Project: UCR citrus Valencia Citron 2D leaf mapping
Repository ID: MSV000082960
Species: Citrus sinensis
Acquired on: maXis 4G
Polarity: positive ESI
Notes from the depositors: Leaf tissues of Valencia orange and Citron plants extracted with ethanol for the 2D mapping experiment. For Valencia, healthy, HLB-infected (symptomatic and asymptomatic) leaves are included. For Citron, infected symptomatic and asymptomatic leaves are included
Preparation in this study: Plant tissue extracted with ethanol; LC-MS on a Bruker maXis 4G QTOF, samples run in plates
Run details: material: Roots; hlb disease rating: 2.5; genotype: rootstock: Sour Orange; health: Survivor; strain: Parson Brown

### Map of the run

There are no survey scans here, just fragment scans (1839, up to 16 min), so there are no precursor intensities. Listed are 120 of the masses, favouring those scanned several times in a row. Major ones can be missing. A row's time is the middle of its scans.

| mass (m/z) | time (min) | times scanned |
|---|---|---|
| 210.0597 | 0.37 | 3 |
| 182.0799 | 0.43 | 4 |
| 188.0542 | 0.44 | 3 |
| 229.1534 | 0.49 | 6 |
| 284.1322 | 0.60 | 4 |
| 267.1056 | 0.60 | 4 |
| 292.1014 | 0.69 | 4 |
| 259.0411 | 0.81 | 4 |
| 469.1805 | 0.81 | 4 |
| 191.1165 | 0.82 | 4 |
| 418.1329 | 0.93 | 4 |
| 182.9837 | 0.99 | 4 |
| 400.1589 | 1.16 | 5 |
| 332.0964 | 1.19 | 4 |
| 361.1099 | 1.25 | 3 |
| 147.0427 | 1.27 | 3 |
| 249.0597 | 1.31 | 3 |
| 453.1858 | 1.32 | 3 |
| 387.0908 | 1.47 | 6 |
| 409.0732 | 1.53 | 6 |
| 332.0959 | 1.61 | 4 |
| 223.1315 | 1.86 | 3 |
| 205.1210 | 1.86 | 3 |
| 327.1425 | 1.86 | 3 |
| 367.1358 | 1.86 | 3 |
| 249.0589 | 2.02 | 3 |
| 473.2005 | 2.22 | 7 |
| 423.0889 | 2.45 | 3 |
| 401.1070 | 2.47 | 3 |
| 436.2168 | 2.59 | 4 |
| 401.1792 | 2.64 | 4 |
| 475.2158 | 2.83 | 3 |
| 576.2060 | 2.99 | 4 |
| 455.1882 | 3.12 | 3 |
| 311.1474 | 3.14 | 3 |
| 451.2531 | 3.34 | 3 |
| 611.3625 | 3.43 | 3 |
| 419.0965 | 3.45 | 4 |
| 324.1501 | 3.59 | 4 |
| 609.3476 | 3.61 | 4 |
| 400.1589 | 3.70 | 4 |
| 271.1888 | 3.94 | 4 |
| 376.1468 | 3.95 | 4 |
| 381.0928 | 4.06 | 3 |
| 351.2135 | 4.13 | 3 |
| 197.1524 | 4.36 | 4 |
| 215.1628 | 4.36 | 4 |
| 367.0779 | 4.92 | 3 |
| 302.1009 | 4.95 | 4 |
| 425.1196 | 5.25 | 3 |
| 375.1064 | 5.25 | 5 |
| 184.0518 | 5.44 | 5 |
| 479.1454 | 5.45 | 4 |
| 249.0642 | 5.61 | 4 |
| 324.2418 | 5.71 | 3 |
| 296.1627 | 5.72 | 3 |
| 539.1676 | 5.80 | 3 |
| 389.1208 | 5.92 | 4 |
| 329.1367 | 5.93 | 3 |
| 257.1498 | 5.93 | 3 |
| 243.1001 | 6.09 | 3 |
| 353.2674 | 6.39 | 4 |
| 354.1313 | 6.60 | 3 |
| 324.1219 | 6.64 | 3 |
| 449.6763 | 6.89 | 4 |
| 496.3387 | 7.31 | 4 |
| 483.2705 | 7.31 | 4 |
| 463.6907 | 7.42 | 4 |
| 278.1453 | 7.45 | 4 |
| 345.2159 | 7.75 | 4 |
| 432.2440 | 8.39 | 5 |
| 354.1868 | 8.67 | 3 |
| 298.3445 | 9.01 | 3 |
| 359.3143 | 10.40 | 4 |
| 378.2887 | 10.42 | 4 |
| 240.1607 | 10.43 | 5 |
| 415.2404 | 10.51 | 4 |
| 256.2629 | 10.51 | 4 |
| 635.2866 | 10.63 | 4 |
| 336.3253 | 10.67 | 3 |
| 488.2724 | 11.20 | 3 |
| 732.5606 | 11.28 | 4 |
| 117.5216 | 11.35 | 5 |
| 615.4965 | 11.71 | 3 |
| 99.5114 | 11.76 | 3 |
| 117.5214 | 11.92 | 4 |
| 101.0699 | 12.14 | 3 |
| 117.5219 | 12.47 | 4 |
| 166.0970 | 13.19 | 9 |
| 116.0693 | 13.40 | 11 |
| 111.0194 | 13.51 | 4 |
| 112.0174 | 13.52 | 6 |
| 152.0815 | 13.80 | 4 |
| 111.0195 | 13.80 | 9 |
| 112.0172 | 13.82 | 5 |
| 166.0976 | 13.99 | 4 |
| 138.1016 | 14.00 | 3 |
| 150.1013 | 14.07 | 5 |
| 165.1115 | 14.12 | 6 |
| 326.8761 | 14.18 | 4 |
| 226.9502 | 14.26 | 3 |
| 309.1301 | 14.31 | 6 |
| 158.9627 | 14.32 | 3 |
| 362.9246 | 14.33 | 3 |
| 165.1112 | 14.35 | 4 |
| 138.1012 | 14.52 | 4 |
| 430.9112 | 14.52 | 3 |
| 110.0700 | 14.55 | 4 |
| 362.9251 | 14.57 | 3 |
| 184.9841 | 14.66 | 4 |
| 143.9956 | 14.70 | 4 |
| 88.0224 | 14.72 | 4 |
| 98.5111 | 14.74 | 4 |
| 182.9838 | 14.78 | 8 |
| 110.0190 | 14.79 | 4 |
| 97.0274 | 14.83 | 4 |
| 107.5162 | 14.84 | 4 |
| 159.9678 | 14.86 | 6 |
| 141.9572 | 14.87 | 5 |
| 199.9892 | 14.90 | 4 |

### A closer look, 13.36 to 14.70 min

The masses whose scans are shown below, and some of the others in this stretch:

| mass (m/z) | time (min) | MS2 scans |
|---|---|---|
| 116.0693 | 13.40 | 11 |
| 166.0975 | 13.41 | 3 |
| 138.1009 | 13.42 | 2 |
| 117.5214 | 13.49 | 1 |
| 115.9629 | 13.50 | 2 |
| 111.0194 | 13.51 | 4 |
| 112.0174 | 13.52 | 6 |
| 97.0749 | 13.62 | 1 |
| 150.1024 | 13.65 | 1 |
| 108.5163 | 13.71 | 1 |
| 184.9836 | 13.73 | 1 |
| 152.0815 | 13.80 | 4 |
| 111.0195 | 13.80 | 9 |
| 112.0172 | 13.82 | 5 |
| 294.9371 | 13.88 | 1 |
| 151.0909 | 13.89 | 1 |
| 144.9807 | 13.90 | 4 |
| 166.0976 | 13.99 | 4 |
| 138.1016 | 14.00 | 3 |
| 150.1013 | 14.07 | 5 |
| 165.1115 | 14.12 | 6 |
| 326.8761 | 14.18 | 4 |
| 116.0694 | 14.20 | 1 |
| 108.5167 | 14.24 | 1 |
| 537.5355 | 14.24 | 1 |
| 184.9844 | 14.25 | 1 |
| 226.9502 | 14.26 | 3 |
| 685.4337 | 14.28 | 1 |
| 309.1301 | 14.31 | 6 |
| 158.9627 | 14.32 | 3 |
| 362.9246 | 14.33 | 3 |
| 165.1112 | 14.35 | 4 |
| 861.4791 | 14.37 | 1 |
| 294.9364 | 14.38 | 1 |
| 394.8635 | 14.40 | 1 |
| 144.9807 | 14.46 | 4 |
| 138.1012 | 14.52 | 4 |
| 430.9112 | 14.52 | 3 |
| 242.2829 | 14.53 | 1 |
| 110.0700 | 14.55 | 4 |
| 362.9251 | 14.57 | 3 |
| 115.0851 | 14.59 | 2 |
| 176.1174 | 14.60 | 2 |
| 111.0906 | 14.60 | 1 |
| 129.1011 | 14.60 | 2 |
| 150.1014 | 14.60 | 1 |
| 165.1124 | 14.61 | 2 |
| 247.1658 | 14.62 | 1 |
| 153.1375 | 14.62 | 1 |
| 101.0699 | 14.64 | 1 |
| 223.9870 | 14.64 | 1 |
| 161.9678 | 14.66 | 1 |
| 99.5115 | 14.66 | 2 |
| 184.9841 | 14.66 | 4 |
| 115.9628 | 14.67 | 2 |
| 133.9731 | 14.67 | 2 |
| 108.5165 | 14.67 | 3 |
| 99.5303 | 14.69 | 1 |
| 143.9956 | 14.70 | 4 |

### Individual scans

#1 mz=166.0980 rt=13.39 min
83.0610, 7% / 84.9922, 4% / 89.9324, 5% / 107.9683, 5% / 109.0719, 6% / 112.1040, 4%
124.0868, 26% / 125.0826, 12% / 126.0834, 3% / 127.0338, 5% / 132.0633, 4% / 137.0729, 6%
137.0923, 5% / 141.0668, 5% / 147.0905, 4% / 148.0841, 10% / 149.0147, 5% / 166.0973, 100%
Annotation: Ion formula probably C8H12N3O+. This scan alone may not settle the call.

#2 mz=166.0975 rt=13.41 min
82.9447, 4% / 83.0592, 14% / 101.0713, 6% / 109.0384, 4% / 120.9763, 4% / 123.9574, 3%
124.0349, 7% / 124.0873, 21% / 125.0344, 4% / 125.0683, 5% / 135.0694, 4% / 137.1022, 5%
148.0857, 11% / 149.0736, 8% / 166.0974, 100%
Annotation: The ion is C8H12N3O+. This scan alone may not settle the call.

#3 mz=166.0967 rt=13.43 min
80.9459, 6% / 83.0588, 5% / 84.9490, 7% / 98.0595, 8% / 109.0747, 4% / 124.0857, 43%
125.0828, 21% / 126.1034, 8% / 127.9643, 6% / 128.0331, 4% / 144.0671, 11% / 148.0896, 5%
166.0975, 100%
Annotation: Likely formula C8H11N3O ([M+H]+, ion C8H12N3O+). This scan alone may not settle the call.
Candidates for C8H11N3O [M+H]+, with the chance of each: N-(2,5-dimethylpyrimidin-4-yl)acetamide, CC(=O)Nc1nc(C)ncc1C (in silico) (0.08); CC(=O)Nc1cnc(C)nc1C (in silico) (0.04); CC(=O)Nc1nc(C)cnc1C (in silico) (0.03); other (0.85)
Assigned peaks: 83.0588 C4H7N2+; 98.0595 C5H8NO+; 109.0747 C6H9N2+; 124.0857 C6H10N3+; 166.0975 C8H12N3O+ precursor

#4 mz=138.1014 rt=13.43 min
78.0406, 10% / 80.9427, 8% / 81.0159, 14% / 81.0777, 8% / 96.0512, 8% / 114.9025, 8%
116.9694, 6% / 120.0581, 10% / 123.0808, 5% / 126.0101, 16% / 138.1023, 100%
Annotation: Ion formula probably C7H12N3+.

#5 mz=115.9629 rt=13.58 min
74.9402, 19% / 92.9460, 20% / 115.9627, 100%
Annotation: Reads as inorganic or metal-containing ion. This scan alone may not settle the call.

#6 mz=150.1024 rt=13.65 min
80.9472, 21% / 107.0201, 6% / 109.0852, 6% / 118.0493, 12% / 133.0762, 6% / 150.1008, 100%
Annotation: Likely formula C8H11N3 ([M+H]+, ion C8H12N3+).

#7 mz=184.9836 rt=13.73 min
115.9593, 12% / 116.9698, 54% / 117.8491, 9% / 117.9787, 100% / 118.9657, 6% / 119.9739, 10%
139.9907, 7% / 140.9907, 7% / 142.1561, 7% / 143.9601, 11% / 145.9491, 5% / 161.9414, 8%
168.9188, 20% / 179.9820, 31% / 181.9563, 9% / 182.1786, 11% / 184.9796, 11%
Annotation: Reads as inorganic or metal-containing ion.

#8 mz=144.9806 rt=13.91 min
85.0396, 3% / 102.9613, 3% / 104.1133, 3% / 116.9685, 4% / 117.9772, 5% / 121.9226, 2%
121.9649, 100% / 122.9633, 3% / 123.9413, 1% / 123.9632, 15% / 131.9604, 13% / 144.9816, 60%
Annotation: Reads as inorganic or metal-containing ion.

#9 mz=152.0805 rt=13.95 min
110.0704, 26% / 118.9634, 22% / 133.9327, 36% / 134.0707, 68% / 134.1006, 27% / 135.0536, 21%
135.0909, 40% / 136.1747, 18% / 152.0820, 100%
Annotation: Likely formula C7H9N3O ([M+H]+, ion C7H10N3O+).

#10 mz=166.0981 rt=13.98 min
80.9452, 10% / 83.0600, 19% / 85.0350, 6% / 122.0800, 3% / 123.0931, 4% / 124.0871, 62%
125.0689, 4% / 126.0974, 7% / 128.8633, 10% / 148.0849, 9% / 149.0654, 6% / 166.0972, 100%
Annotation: Losses from the precursor: C2H2O to 124.0871. By mass alone: 83.0600 C4H7N2+. Tentative formulas, best first: C8H12N3O+ 0.43.

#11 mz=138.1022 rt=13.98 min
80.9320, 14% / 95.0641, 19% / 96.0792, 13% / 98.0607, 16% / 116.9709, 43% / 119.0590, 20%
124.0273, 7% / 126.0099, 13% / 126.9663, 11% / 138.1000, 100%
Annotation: Ion formula probably C7H12N3+. This scan alone may not settle the call.

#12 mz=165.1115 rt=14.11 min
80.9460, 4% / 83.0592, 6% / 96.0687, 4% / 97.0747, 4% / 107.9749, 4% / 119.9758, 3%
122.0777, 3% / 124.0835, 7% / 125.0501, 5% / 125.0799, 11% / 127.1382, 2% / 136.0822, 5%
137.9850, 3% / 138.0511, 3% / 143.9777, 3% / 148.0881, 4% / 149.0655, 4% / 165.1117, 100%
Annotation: Ion formula probably C8H13N4+. This scan alone may not settle the call.

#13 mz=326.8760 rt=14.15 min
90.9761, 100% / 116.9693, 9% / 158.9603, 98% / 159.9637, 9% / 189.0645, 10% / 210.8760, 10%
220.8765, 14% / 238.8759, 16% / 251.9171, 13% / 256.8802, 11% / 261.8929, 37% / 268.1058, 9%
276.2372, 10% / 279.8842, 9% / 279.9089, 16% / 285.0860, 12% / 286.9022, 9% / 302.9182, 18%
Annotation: Reads as inorganic or metal-containing ion. This scan alone may not settle the call.

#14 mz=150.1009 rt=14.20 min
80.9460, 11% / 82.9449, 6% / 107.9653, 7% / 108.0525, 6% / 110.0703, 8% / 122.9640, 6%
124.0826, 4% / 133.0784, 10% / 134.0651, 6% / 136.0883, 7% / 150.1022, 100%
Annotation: Ion formula probably C8H12N3+. This scan alone may not settle the call.

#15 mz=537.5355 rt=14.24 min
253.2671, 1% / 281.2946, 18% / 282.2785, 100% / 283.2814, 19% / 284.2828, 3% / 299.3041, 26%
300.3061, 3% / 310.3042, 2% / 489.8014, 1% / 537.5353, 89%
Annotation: [M+H]+ of C34H68N2O2; a weak lead is N-[2-(hexadecanoylamino)ethyl]hexadecanamide, CCCCCCCCCCCCCCCC(=O)NCCNC(=O)CCCCCCCCCCCCCCC or something close to it.
Assigned peaks: 281.2946 C18H37N2+; 282.2785 C18H36NO+; 299.3041 C18H39N2O+; 537.5353 C34H69N2O2+ precursor

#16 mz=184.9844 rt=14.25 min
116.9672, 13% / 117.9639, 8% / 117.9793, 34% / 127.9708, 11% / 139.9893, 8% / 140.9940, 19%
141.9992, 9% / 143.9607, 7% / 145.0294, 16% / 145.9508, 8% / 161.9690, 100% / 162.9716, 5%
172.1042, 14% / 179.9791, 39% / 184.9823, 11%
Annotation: Reads as inorganic or metal-containing ion.

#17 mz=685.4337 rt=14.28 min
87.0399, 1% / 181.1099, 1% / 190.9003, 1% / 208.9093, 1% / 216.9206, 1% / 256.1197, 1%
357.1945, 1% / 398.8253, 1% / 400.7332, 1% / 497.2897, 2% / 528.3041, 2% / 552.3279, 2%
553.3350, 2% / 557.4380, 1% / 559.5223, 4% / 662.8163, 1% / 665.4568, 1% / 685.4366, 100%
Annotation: Ion formula probably C42H63NaO4P+. Another ion of the same compound would help confirm this.

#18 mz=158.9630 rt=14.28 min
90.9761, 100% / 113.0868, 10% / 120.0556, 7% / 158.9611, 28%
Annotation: Reads as salt cluster ion. This scan alone may not settle the call.

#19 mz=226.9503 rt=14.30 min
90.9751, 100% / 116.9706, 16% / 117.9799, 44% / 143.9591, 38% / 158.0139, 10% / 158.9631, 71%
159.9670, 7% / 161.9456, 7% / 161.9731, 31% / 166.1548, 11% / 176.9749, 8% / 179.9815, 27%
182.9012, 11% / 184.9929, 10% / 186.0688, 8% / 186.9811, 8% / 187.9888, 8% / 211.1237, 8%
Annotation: Reads as salt cluster ion. This scan alone may not settle the call.

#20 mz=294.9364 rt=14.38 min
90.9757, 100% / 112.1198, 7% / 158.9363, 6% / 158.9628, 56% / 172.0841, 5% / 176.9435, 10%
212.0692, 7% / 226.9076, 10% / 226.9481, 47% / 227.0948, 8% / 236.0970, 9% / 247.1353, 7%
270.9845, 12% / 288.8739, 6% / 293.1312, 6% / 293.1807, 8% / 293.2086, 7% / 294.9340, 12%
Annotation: Reads as salt cluster ion.

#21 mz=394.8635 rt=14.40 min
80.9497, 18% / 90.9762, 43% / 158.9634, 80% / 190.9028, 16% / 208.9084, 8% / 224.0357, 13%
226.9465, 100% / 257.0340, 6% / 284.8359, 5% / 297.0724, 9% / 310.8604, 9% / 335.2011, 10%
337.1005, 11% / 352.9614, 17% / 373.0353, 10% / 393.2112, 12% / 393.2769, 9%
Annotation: Reads as inorganic or metal-containing ion.

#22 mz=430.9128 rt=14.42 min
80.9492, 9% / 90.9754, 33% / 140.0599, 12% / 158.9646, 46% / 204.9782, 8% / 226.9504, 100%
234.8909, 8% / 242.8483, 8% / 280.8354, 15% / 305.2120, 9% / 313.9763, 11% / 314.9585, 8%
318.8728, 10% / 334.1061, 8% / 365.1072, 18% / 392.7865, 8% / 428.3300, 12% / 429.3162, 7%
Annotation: Reads as salt cluster ion. This scan alone may not settle the call.

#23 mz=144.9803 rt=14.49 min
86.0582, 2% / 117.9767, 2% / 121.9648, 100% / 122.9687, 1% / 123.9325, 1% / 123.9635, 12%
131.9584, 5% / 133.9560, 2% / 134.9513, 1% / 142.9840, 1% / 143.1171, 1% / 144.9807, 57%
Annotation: Reads as inorganic or metal-containing ion.

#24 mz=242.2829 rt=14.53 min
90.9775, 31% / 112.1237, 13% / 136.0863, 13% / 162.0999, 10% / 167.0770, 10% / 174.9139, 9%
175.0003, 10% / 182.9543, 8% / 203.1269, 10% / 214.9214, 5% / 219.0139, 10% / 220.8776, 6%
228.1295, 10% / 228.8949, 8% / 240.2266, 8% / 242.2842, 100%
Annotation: Ion formula probably C16H36N+. This scan alone may not settle the call.

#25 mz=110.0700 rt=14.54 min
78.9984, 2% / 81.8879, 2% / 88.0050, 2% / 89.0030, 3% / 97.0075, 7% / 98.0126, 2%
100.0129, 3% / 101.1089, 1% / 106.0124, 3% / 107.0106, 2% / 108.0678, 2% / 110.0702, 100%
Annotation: The ion is C5H8N3+. This scan alone may not settle the call.

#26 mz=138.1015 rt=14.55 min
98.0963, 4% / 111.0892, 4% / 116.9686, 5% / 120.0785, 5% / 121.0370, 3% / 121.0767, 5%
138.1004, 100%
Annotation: The ion is C7H12N3+. This scan alone may not settle the call.

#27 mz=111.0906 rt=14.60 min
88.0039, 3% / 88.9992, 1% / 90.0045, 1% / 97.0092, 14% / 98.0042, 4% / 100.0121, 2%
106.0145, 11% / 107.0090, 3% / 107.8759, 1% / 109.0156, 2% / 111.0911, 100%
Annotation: Ion formula probably C6H11N2+. This scan alone may not settle the call.

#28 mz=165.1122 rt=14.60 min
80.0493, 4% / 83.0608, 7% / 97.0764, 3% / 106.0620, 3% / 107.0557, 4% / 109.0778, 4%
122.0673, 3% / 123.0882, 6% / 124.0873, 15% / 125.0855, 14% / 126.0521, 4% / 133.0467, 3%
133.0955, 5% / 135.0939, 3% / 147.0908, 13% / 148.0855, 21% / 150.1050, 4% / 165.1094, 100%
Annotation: Losses from the precursor: NH3 to 148.0855. By mass alone: 97.0764 C5H9N2+, 83.0608 C4H7N2+, 80.0493 C5H6N+.

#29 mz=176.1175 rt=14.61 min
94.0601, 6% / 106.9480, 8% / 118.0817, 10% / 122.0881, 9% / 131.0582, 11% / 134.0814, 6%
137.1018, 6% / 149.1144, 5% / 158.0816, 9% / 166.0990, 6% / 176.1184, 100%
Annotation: Ion formula probably C10H14N3+.

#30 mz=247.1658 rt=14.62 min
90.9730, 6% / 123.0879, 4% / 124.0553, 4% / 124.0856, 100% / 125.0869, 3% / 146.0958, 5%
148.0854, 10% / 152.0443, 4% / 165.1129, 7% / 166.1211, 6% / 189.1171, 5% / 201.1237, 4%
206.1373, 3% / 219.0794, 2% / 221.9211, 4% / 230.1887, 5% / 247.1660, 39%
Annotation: Ion formula probably C12H19N6+.
Assigned peaks: 124.0856 C6H10N3+; 148.0854 C8H10N3+; 165.1129 C8H13N4+; 247.1660 C12H19N6+ precursor

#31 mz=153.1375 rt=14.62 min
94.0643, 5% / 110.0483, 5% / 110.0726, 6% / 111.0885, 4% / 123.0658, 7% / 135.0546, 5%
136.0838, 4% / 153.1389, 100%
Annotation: Ion formula probably C9H17N2+. This scan alone may not settle the call.

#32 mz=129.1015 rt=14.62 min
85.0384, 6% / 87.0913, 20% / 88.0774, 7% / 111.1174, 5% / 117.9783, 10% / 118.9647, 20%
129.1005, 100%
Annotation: The ion is C6H13N2O+. This scan alone may not settle the call.

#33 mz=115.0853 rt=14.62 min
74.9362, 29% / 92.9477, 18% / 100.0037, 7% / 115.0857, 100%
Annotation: Ion formula probably C5H11N2O+.

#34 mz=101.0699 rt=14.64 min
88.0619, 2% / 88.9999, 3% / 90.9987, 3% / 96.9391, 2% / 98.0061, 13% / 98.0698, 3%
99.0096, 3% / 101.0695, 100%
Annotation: The ion is C4H9N2O+. This scan alone may not settle the call.

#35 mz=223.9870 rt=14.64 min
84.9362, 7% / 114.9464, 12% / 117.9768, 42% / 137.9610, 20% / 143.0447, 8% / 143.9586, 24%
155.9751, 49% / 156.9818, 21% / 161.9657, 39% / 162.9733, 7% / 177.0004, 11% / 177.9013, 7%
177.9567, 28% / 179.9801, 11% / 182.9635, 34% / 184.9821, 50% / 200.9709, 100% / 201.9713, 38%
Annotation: Reads as inorganic or metal-containing ion.

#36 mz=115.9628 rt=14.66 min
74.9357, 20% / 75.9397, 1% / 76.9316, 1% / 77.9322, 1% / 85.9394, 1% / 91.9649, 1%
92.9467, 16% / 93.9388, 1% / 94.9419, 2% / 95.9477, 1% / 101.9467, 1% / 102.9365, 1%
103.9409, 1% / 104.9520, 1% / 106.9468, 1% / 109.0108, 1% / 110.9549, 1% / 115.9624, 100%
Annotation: Reads as inorganic or metal-containing ion. This scan alone may not settle the call.

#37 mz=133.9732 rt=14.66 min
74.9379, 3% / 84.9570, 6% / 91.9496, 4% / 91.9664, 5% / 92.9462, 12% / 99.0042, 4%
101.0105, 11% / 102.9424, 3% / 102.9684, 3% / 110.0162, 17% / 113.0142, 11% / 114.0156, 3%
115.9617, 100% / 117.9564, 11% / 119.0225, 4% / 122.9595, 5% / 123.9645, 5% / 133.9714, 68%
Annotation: Reads as inorganic or metal-containing ion.

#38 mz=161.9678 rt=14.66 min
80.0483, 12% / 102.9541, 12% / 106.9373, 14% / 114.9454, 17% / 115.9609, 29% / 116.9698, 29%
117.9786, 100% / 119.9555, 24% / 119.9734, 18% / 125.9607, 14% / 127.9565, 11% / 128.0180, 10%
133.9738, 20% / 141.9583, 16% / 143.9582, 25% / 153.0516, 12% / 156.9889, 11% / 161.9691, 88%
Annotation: Reads as inorganic or metal-containing ion. This scan alone may not settle the call.

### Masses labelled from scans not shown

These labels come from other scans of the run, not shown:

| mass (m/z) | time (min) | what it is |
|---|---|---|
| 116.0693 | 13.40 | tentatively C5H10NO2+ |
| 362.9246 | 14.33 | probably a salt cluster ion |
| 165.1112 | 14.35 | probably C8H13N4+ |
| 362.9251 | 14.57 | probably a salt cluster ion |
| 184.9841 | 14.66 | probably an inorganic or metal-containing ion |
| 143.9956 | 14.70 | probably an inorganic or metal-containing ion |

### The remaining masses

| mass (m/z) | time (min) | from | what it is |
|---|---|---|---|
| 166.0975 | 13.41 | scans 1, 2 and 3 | probably C8H11N3O [M+H]+ |
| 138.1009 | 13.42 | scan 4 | tentatively C7H12N3+ |
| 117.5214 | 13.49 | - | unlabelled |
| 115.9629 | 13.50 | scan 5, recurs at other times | probably an inorganic or metal-containing ion (perhaps background, or a peak's tail) |
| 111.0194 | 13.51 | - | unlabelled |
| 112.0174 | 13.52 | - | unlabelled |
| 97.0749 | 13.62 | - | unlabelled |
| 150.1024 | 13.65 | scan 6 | probably C8H11N3 [M+H]+ |
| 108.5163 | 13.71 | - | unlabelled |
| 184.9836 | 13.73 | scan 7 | probably an inorganic or metal-containing ion |
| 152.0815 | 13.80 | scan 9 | probably C7H9N3O [M+H]+ |
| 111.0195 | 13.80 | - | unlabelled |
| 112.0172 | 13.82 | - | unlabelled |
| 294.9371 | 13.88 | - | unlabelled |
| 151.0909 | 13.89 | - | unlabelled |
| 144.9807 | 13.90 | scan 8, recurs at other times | probably an inorganic or metal-containing ion (perhaps background, or a peak's tail) |
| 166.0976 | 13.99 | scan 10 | unlabelled |
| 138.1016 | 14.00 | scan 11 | tentatively C7H12N3+ |
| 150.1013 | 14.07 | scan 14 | tentatively C8H12N3+ |
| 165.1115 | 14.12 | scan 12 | tentatively C8H13N4+ |
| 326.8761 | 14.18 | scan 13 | probably an inorganic or metal-containing ion |
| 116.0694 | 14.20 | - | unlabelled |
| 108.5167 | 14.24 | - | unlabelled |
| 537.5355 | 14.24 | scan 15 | tentatively N-[2-(hexadecanoylamino)ethyl]hexadecanamide or an isomer, C34H68N2O2 [M+H]+, usually a lab contaminant |
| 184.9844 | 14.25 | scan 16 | probably an inorganic or metal-containing ion |
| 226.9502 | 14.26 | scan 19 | probably a salt cluster ion |
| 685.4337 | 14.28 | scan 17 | tentatively C42H63NaO4P+ |
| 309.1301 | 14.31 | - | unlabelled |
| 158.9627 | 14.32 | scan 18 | probably a salt cluster ion |
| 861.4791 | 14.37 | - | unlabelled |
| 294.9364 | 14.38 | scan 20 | probably a salt cluster ion |
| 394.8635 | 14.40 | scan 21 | probably an inorganic or metal-containing ion |
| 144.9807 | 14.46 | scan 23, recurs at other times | probably an inorganic or metal-containing ion (perhaps background, or a peak's tail) |
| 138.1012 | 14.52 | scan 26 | probably C7H12N3+ |
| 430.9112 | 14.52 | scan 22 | probably a salt cluster ion |
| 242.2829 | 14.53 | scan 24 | tentatively C16H36N+ |
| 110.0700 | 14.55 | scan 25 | probably C5H8N3+ |
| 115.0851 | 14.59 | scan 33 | tentatively C5H11N2O+ |
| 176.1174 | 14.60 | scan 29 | tentatively C10H14N3+ |
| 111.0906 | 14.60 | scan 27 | tentatively C6H11N2+ |
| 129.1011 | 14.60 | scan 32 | probably C6H13N2O+ |
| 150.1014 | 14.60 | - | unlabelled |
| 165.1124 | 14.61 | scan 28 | unlabelled |
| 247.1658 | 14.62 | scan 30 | tentatively C12H19N6+ |
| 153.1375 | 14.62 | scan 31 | tentatively C9H17N2+ |
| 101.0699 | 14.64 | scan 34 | probably C4H9N2O+ |
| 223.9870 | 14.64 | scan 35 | probably an inorganic or metal-containing ion |
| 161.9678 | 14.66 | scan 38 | probably an inorganic or metal-containing ion |
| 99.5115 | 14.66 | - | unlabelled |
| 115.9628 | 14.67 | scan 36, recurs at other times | probably an inorganic or metal-containing ion (perhaps background, or a peak's tail) |
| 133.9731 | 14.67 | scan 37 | probably an inorganic or metal-containing ion |
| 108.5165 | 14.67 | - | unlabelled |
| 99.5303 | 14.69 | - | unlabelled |